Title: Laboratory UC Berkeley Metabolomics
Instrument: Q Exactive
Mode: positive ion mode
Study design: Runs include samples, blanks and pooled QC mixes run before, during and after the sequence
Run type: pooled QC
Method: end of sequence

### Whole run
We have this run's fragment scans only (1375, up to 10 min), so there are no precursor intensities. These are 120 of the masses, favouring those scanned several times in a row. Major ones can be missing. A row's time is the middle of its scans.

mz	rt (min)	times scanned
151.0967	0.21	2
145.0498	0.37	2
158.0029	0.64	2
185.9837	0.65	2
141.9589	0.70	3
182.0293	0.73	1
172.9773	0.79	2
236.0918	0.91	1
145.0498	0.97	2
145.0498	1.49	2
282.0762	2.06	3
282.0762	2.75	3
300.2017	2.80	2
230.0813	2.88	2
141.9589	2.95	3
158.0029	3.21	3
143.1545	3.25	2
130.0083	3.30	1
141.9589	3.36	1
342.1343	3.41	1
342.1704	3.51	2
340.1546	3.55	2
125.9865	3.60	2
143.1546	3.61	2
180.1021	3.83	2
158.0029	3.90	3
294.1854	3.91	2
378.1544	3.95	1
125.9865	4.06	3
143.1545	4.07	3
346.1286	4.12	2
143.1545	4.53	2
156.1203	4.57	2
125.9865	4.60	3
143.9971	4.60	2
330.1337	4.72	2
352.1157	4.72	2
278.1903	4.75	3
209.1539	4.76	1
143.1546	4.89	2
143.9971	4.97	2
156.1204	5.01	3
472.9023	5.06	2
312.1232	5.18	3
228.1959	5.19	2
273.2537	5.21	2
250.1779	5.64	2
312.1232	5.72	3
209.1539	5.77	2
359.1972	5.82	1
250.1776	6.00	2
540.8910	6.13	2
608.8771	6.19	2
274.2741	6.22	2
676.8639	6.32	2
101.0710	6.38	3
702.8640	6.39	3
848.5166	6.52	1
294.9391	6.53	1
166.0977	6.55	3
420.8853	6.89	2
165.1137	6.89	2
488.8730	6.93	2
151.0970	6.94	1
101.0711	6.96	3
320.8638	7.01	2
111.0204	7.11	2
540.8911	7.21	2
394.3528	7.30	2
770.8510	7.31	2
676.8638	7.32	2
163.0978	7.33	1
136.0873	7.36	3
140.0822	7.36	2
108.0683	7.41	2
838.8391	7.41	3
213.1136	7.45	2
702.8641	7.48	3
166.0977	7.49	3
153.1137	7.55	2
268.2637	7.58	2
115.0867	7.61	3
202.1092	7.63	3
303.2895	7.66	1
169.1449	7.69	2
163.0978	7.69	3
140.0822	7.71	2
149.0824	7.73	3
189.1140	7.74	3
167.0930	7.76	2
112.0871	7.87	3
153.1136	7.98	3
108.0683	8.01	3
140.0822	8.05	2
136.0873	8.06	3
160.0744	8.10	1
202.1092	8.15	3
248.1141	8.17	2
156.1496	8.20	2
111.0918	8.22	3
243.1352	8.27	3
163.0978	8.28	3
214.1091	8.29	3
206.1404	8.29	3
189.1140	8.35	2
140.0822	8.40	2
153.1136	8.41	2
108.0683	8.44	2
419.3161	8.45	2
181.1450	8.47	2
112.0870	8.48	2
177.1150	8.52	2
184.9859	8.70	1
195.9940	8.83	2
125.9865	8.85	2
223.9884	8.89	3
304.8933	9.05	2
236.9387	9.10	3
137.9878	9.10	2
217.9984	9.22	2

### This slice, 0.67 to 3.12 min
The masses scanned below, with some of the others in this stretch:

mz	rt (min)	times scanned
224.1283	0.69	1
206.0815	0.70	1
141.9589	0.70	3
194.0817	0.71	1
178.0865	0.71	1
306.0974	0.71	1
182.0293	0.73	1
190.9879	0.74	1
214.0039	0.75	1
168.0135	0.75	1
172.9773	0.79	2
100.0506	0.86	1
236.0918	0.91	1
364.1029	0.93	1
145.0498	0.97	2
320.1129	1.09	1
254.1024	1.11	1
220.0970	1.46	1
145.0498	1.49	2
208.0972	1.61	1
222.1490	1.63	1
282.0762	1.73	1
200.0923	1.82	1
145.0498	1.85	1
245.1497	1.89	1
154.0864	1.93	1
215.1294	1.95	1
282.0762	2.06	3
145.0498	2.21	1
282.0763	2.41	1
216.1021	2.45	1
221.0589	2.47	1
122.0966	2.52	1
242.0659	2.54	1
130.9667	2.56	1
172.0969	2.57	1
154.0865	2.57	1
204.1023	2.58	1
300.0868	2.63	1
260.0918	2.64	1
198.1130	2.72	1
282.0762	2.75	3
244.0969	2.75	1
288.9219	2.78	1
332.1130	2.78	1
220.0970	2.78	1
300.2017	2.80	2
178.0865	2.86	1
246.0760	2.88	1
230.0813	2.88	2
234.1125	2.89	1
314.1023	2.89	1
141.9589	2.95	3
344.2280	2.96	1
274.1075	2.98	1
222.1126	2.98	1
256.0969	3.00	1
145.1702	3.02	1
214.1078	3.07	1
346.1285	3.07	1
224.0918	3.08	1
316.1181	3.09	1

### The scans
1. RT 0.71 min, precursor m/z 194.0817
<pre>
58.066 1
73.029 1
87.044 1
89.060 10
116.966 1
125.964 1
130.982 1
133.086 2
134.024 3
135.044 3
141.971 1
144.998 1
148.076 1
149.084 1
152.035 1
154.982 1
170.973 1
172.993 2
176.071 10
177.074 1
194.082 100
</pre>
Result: C10H12NO3+; most likely C10H11NO3 as [M+H]+. No structure assigned.
Fragment ions: 58.066 C3H8N+; 73.029 C3H5O2+; 87.044 C4H7O2+; 89.060 C4H9O2+; 134.024 C7H4NO2+ loss of C3H8O; 135.044 C8H7O2+ loss of C2H5NO; 148.076 C9H10NO+ loss of CH2O2; 152.035 C7H6NO3+ loss of C3H6; 176.071 C10H10NO2+ loss of H2O; 194.082 C10H12NO3+ precursor

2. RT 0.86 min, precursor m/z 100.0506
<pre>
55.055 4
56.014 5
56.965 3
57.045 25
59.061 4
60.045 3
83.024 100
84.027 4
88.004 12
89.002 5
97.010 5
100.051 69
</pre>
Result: C3H6N3O+; most likely C3H5N3O as [M+H]+. No structure assigned.
Fragment ions: 56.014 C2H2NO+ loss of CH4N2; 57.045 C2H5N2+ loss of HNCO; 83.024 C3H3N2O+ loss of NH3; 100.051 C3H6N3O+ precursor

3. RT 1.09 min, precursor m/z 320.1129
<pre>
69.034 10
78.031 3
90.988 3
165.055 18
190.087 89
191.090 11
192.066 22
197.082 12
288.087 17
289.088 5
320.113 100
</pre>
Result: Best ion formula, uncertain: C16H18NO6+.
Fragment ions: 69.034 C4H5O+; 165.055 C9H9O3+; 190.087 C11H12NO2+; 192.066 C10H10NO3+; 197.082 C10H13O4+; 288.087 C15H14NO5+ loss of CH4O; 320.113 C16H18NO6+ precursor

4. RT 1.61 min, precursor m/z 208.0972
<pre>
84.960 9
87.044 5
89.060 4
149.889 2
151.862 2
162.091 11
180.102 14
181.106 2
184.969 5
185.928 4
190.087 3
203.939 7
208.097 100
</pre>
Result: The ion is C11H14NO3+.
Fragment ions: 87.044 C4H7O2+; 162.091 C10H12NO+ loss of CH2O2; 180.102 C10H14NO2+ loss of CO; 190.087 C11H12NO2+ loss of H2O; 208.097 C11H14NO3+ precursor

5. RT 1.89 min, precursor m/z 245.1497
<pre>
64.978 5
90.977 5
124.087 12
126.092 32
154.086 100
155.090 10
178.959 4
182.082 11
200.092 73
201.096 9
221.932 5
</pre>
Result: The ion is C11H21N2O4+.
Fragment ions: 126.092 C7H12NO+; 154.086 C8H12NO2+ loss of C3H9NO2; 182.082 C9H12NO3+; 200.092 C9H14NO4+ loss of C2H7N

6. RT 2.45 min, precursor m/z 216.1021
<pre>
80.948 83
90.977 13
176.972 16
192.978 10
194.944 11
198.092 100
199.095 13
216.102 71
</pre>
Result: C13H14NO2+; most likely C13H13NO2 as [M+H]+. No structure assigned.

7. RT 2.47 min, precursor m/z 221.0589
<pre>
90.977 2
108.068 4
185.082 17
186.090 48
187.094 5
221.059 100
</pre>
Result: C10H10ClN4+; most likely C10H9ClN4 as [M+H]+. No structure assigned.
Fragment ions: 185.082 C10H9N4+ loss of HCl; 186.090 C10H10N4+•; 221.059 C10H10ClN4+ precursor
Candidates for C10H9ClN4 [M+H]+, with the chance of each: 29% 4-N-(6-chloropyridazin-3-yl)benzene-1,4-diamine, Nc1ccc(Nc2ccc(Cl)nn2)cc1; 4% 4-N-(5-chloropyrimidin-2-yl)benzene-1,4-diamine, Nc1ccc(Nc2ncc(Cl)cn2)cc1; 3% Nc1ccc(Nc2nccc(Cl)n2)cc1 (in silico); 64% none of these

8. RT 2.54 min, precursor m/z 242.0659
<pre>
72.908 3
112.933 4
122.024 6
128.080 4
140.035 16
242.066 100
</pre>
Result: C10H12NO6+; most likely C10H11NO6 as [M+H]+. No structure assigned.
Fragment ions: 122.024 C6H4NO2+; 140.035 C6H6NO3+; 242.066 C10H12NO6+ precursor
Candidates for C10H11NO6 [M+H]+, with the chance of each: 7% 3-hydroxy-4-(4-nitrophenoxy)butanoic acid, O=C(O)CC(O)COc1ccc([N+](=O)[O-])cc1; 3% 2-(4-nitrophenoxy)oxolane-3,4-diol, O=[N+]([O-])c1ccc(OC2OCC(O)C2O)cc1; 90% none of these

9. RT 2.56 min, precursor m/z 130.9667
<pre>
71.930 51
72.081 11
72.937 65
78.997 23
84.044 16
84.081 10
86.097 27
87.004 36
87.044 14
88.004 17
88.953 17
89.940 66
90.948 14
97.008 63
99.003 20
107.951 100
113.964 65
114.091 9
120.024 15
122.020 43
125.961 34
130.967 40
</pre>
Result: Reads as iron adduct ion (FeC2H5NO2+).

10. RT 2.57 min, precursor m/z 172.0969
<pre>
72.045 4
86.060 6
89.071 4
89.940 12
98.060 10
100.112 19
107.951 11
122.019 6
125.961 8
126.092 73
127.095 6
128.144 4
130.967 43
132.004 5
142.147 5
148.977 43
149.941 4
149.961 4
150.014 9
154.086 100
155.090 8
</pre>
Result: C8H14NO3+; most likely C8H13NO3 as [M+H]+. No structure assigned.
Fragment ions: 72.045 C3H6NO+; 86.060 C4H8NO+ loss of C4H6O2; 98.060 C5H8NO+ loss of C3H6O2; 100.112 C6H14N+ loss of C2O3; 126.092 C7H12NO+ loss of CH2O2; 154.086 C8H12NO2+ loss of H2O

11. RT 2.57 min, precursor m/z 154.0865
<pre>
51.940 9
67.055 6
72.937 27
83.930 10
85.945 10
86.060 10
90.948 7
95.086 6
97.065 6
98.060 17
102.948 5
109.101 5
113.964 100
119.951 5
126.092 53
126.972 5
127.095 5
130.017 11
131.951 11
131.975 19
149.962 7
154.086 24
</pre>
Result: Appears at about the same time as scan 10, and the two masses fit one molecule, C8H13NO3, as [M+H]+ there and [M+H-H2O]+ here. That would make the ion C8H12NO2+.

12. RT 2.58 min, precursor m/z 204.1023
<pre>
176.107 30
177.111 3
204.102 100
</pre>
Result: Best ion formula, uncertain: C12H14NO2+.
Fragment ions: 176.107 C11H14NO+ loss of CO; 204.102 C12H14NO2+ precursor

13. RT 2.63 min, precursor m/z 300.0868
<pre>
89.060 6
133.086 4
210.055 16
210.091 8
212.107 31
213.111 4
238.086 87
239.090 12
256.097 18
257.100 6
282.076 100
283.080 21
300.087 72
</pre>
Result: C16H14NO5+; most likely C16H13NO5 as [M+H]+. No structure assigned.
Fragment ions: 210.055 C13H8NO2+ loss of C3H6O3; 210.091 C14H12NO+ loss of C2H2O4; 212.107 C14H14NO+ loss of C2O4; 238.086 C15H12NO2+ loss of CH2O3; 256.097 C15H14NO3+ loss of CO2; 282.076 C16H12NO4+ loss of H2O; 300.087 C16H14NO5+ precursor

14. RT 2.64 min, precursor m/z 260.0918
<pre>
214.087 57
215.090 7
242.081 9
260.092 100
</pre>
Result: C14H14NO4+; most likely C14H13NO4 as [M+H]+. No structure assigned.
Fragment ions: 214.087 C13H12NO2+ loss of CH2O2; 242.081 C14H12NO3+ loss of H2O; 260.092 C14H14NO4+ precursor

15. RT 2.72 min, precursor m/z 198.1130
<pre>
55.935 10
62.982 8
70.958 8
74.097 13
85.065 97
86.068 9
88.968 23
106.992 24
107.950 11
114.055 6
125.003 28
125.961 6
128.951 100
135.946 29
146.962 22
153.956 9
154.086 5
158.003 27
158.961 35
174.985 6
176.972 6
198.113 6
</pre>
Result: Small ions: 154.086 C8H12NO2+, 114.055 C5H8NO2+, 85.065 C5H9O+, 74.097 C4H12N+. Formula: undetermined. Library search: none.

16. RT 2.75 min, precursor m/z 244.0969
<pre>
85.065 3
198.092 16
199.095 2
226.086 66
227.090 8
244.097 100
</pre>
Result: C14H14NO3+; most likely C14H13NO3 as [M+H]+. No structure assigned.
Fragment ions: 85.065 C5H9O+; 198.092 C13H12NO+ loss of CH2O2; 226.086 C14H12NO2+ loss of H2O; 244.097 C14H14NO3+ precursor
Candidates for C14H13NO3 [M+H]+, with the chance of each: 10% Pyrenoline B, Cc1cc2cc3c(c(O)c2cn1)C(=O)CCC3O; 5% O=C1C=C2C=CC(O)CC23c2ccoc2CCN13; 85% none of these

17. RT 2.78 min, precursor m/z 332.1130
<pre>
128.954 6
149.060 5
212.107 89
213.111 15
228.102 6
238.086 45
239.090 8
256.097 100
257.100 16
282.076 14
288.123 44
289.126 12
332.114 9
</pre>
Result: C17H18NO6+; most likely C17H17NO6 as [M+H]+. No structure assigned.
Fragment ions: 149.060 C9H9O2+; 212.107 C14H14NO+; 228.102 C14H14NO2+; 238.086 C15H12NO2+ loss of C2H6O4; 256.097 C15H14NO3+ loss of C2H4O3; 282.076 C16H12NO4+; 288.123 C16H18NO4+ loss of CO2; 332.114 C17H18NO6+ precursor
Candidates for C17H17NO6 [M+H]+, with the chance of each: 14% COC(=O)c1ccccc1C1C(C(=O)O)=C(C)N=C(C)C1C(=O)O (in silico); 86% none of these

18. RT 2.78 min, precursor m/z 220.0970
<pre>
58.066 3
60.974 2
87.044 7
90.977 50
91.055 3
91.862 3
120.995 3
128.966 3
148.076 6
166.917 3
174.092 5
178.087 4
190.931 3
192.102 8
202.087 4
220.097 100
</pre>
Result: Best ion formula, uncertain: C12H14NO3+.

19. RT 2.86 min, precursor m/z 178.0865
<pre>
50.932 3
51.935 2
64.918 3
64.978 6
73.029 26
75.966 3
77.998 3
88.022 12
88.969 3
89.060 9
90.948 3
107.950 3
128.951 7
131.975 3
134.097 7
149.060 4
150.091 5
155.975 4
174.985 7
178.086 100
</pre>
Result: Best ion formula, uncertain: C10H12NO2+.
Fragment ions: 73.029 C3H5O2+; 77.998 C4NO+; 134.097 C9H12N+ loss of CO2; 149.060 C9H9O2+ loss of CH3N; 150.091 C9H12NO+ loss of CO; 178.086 C10H12NO2+ precursor

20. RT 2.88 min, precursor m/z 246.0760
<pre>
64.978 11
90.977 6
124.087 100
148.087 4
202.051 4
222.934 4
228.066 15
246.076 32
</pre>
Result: Mass differences fit H2O to 228.066. Small ions: 124.087 C6H10N3+. Formula: undetermined. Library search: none.

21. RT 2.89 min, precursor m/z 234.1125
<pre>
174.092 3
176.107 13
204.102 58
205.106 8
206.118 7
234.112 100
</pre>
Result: C13H16NO3+; most likely C13H15NO3 as [M+H]+. No structure assigned.
Fragment ions: 174.092 C11H12NO+ loss of C2H4O2; 176.107 C11H14NO+ loss of C2H2O2; 204.102 C12H14NO2+ loss of CH2O; 206.118 C12H16NO2+ loss of CO; 234.112 C13H16NO3+ precursor

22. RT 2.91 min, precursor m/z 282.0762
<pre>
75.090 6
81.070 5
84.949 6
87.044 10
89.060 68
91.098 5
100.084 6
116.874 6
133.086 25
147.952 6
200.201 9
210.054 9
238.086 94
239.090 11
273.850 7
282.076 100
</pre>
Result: Mass differences fit CO2 to 238.086. Small ions: 89.060 C4H9O2+, 87.044 C4H7O2+, 81.070 C6H9+. Ranked ion formulas (unconfirmed): C16H12NO4+, score 0.85. The first would be C16H11NO4 as [M+H]+. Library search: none.

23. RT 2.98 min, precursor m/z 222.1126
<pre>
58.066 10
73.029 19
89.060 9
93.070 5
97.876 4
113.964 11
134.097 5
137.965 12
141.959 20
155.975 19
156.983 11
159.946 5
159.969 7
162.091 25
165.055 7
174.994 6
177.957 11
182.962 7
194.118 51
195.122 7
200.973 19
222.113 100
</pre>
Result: Best ion formula, uncertain: C12H16NO3+.

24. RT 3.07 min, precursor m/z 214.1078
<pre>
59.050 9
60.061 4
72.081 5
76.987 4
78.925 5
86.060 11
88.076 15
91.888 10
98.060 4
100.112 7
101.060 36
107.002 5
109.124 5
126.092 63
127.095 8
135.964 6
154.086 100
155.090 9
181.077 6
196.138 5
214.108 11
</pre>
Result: C10H16NO4+; most likely C10H15NO4 as [M+H]+. No structure assigned.
Fragment ions: 59.050 C3H7O+; 72.081 C4H10N+; 86.060 C4H8NO+; 88.076 C4H10NO+; 98.060 C5H8NO+; 100.112 C6H14N+; 101.060 C5H9O2+; 126.092 C7H12NO+ loss of C3H4O3; 154.086 C8H12NO2+ loss of C2H4O2; 214.108 C10H16NO4+ precursor

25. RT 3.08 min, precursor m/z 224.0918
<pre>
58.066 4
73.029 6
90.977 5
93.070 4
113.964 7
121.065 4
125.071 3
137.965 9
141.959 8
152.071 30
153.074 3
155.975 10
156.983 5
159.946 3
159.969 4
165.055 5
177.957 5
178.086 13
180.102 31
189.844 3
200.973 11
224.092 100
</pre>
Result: Best ion formula, uncertain: C11H14NO4+.
Fragment ions: 58.066 C3H8N+; 73.029 C3H5O2+; 93.070 C7H9+; 121.065 C8H9O+; 152.071 C8H10NO2+ loss of C3H4O2; 165.055 C9H9O3+ loss of C2H5NO; 178.086 C10H12NO2+ loss of CH2O2; 180.102 C10H14NO2+ loss of CO2; 224.092 C11H14NO4+ precursor

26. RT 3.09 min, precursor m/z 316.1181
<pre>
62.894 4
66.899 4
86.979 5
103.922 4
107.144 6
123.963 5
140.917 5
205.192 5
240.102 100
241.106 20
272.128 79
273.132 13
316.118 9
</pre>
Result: Mass differences fit CO2 to 272.128. Ranked ion formulas (unconfirmed): C17H18NO5+, score 0.84. The first would be C17H17NO5 as [M+H]+. Assuming C17H18NO5+: assigned ions: 272.128 C16H18NO3+, 240.102 C15H14NO2+. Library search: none.

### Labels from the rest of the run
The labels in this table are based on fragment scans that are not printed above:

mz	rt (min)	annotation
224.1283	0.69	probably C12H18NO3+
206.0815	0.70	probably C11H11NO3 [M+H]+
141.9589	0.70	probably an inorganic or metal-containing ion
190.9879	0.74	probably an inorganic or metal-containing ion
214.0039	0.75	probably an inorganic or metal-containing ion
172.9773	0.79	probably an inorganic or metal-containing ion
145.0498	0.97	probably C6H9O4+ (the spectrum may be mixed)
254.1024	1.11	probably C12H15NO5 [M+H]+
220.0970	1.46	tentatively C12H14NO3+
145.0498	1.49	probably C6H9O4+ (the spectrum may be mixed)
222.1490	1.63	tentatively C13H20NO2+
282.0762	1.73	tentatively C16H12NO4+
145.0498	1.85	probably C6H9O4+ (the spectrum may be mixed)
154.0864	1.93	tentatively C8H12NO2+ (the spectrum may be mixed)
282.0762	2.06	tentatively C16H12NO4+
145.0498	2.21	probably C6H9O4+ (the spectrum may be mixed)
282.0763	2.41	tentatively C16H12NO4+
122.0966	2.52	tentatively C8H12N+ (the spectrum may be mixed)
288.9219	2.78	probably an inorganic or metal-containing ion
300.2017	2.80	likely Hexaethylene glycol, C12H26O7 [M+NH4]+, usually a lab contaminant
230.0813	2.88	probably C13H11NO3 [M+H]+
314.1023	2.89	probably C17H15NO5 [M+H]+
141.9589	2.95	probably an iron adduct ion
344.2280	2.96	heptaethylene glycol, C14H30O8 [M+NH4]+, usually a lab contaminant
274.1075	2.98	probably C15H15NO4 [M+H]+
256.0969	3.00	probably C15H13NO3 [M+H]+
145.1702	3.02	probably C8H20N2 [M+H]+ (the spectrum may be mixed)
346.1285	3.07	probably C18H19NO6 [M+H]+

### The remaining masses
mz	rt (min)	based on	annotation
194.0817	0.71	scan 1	probably C10H11NO3 [M+H]+
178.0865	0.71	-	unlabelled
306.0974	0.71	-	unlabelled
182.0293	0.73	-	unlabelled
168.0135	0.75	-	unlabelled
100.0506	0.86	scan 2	probably C3H5N3O [M+H]+
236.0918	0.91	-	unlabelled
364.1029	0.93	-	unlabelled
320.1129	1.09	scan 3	tentatively C16H18NO6+
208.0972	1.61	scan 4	C11H14NO3+
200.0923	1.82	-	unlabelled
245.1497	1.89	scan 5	C11H21N2O4+
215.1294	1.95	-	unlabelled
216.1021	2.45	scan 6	probably C13H13NO2 [M+H]+
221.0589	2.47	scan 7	probably C10H9ClN4 [M+H]+
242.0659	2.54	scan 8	probably C10H11NO6 [M+H]+
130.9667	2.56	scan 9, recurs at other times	probably an iron adduct ion (perhaps background, or a peak's tail)
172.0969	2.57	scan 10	probably C8H13NO3 [M+H]+
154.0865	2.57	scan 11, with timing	probably [M+H-H2O]+ of the molecule that gives 172.0969 (C8H13NO3)
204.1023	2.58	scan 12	tentatively C12H14NO2+
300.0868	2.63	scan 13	probably C16H13NO5 [M+H]+
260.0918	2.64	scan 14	probably C14H13NO4 [M+H]+
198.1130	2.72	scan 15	unlabelled
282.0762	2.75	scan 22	unlabelled
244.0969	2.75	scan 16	probably C14H13NO3 [M+H]+
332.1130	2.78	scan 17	probably C17H17NO6 [M+H]+
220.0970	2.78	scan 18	tentatively C12H14NO3+
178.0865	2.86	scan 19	tentatively C10H12NO2+
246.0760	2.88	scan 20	unlabelled
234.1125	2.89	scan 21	probably C13H15NO3 [M+H]+
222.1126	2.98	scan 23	tentatively C12H16NO3+
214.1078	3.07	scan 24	probably C10H15NO4 [M+H]+
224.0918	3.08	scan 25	tentatively C11H14NO4+
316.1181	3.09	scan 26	unlabelled

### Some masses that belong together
- At 2.57 min, 2 masses probably come from one molecule, C8H13NO3: 172.0969 [M+H]+ and 154.0865 [M+H-H2O]+.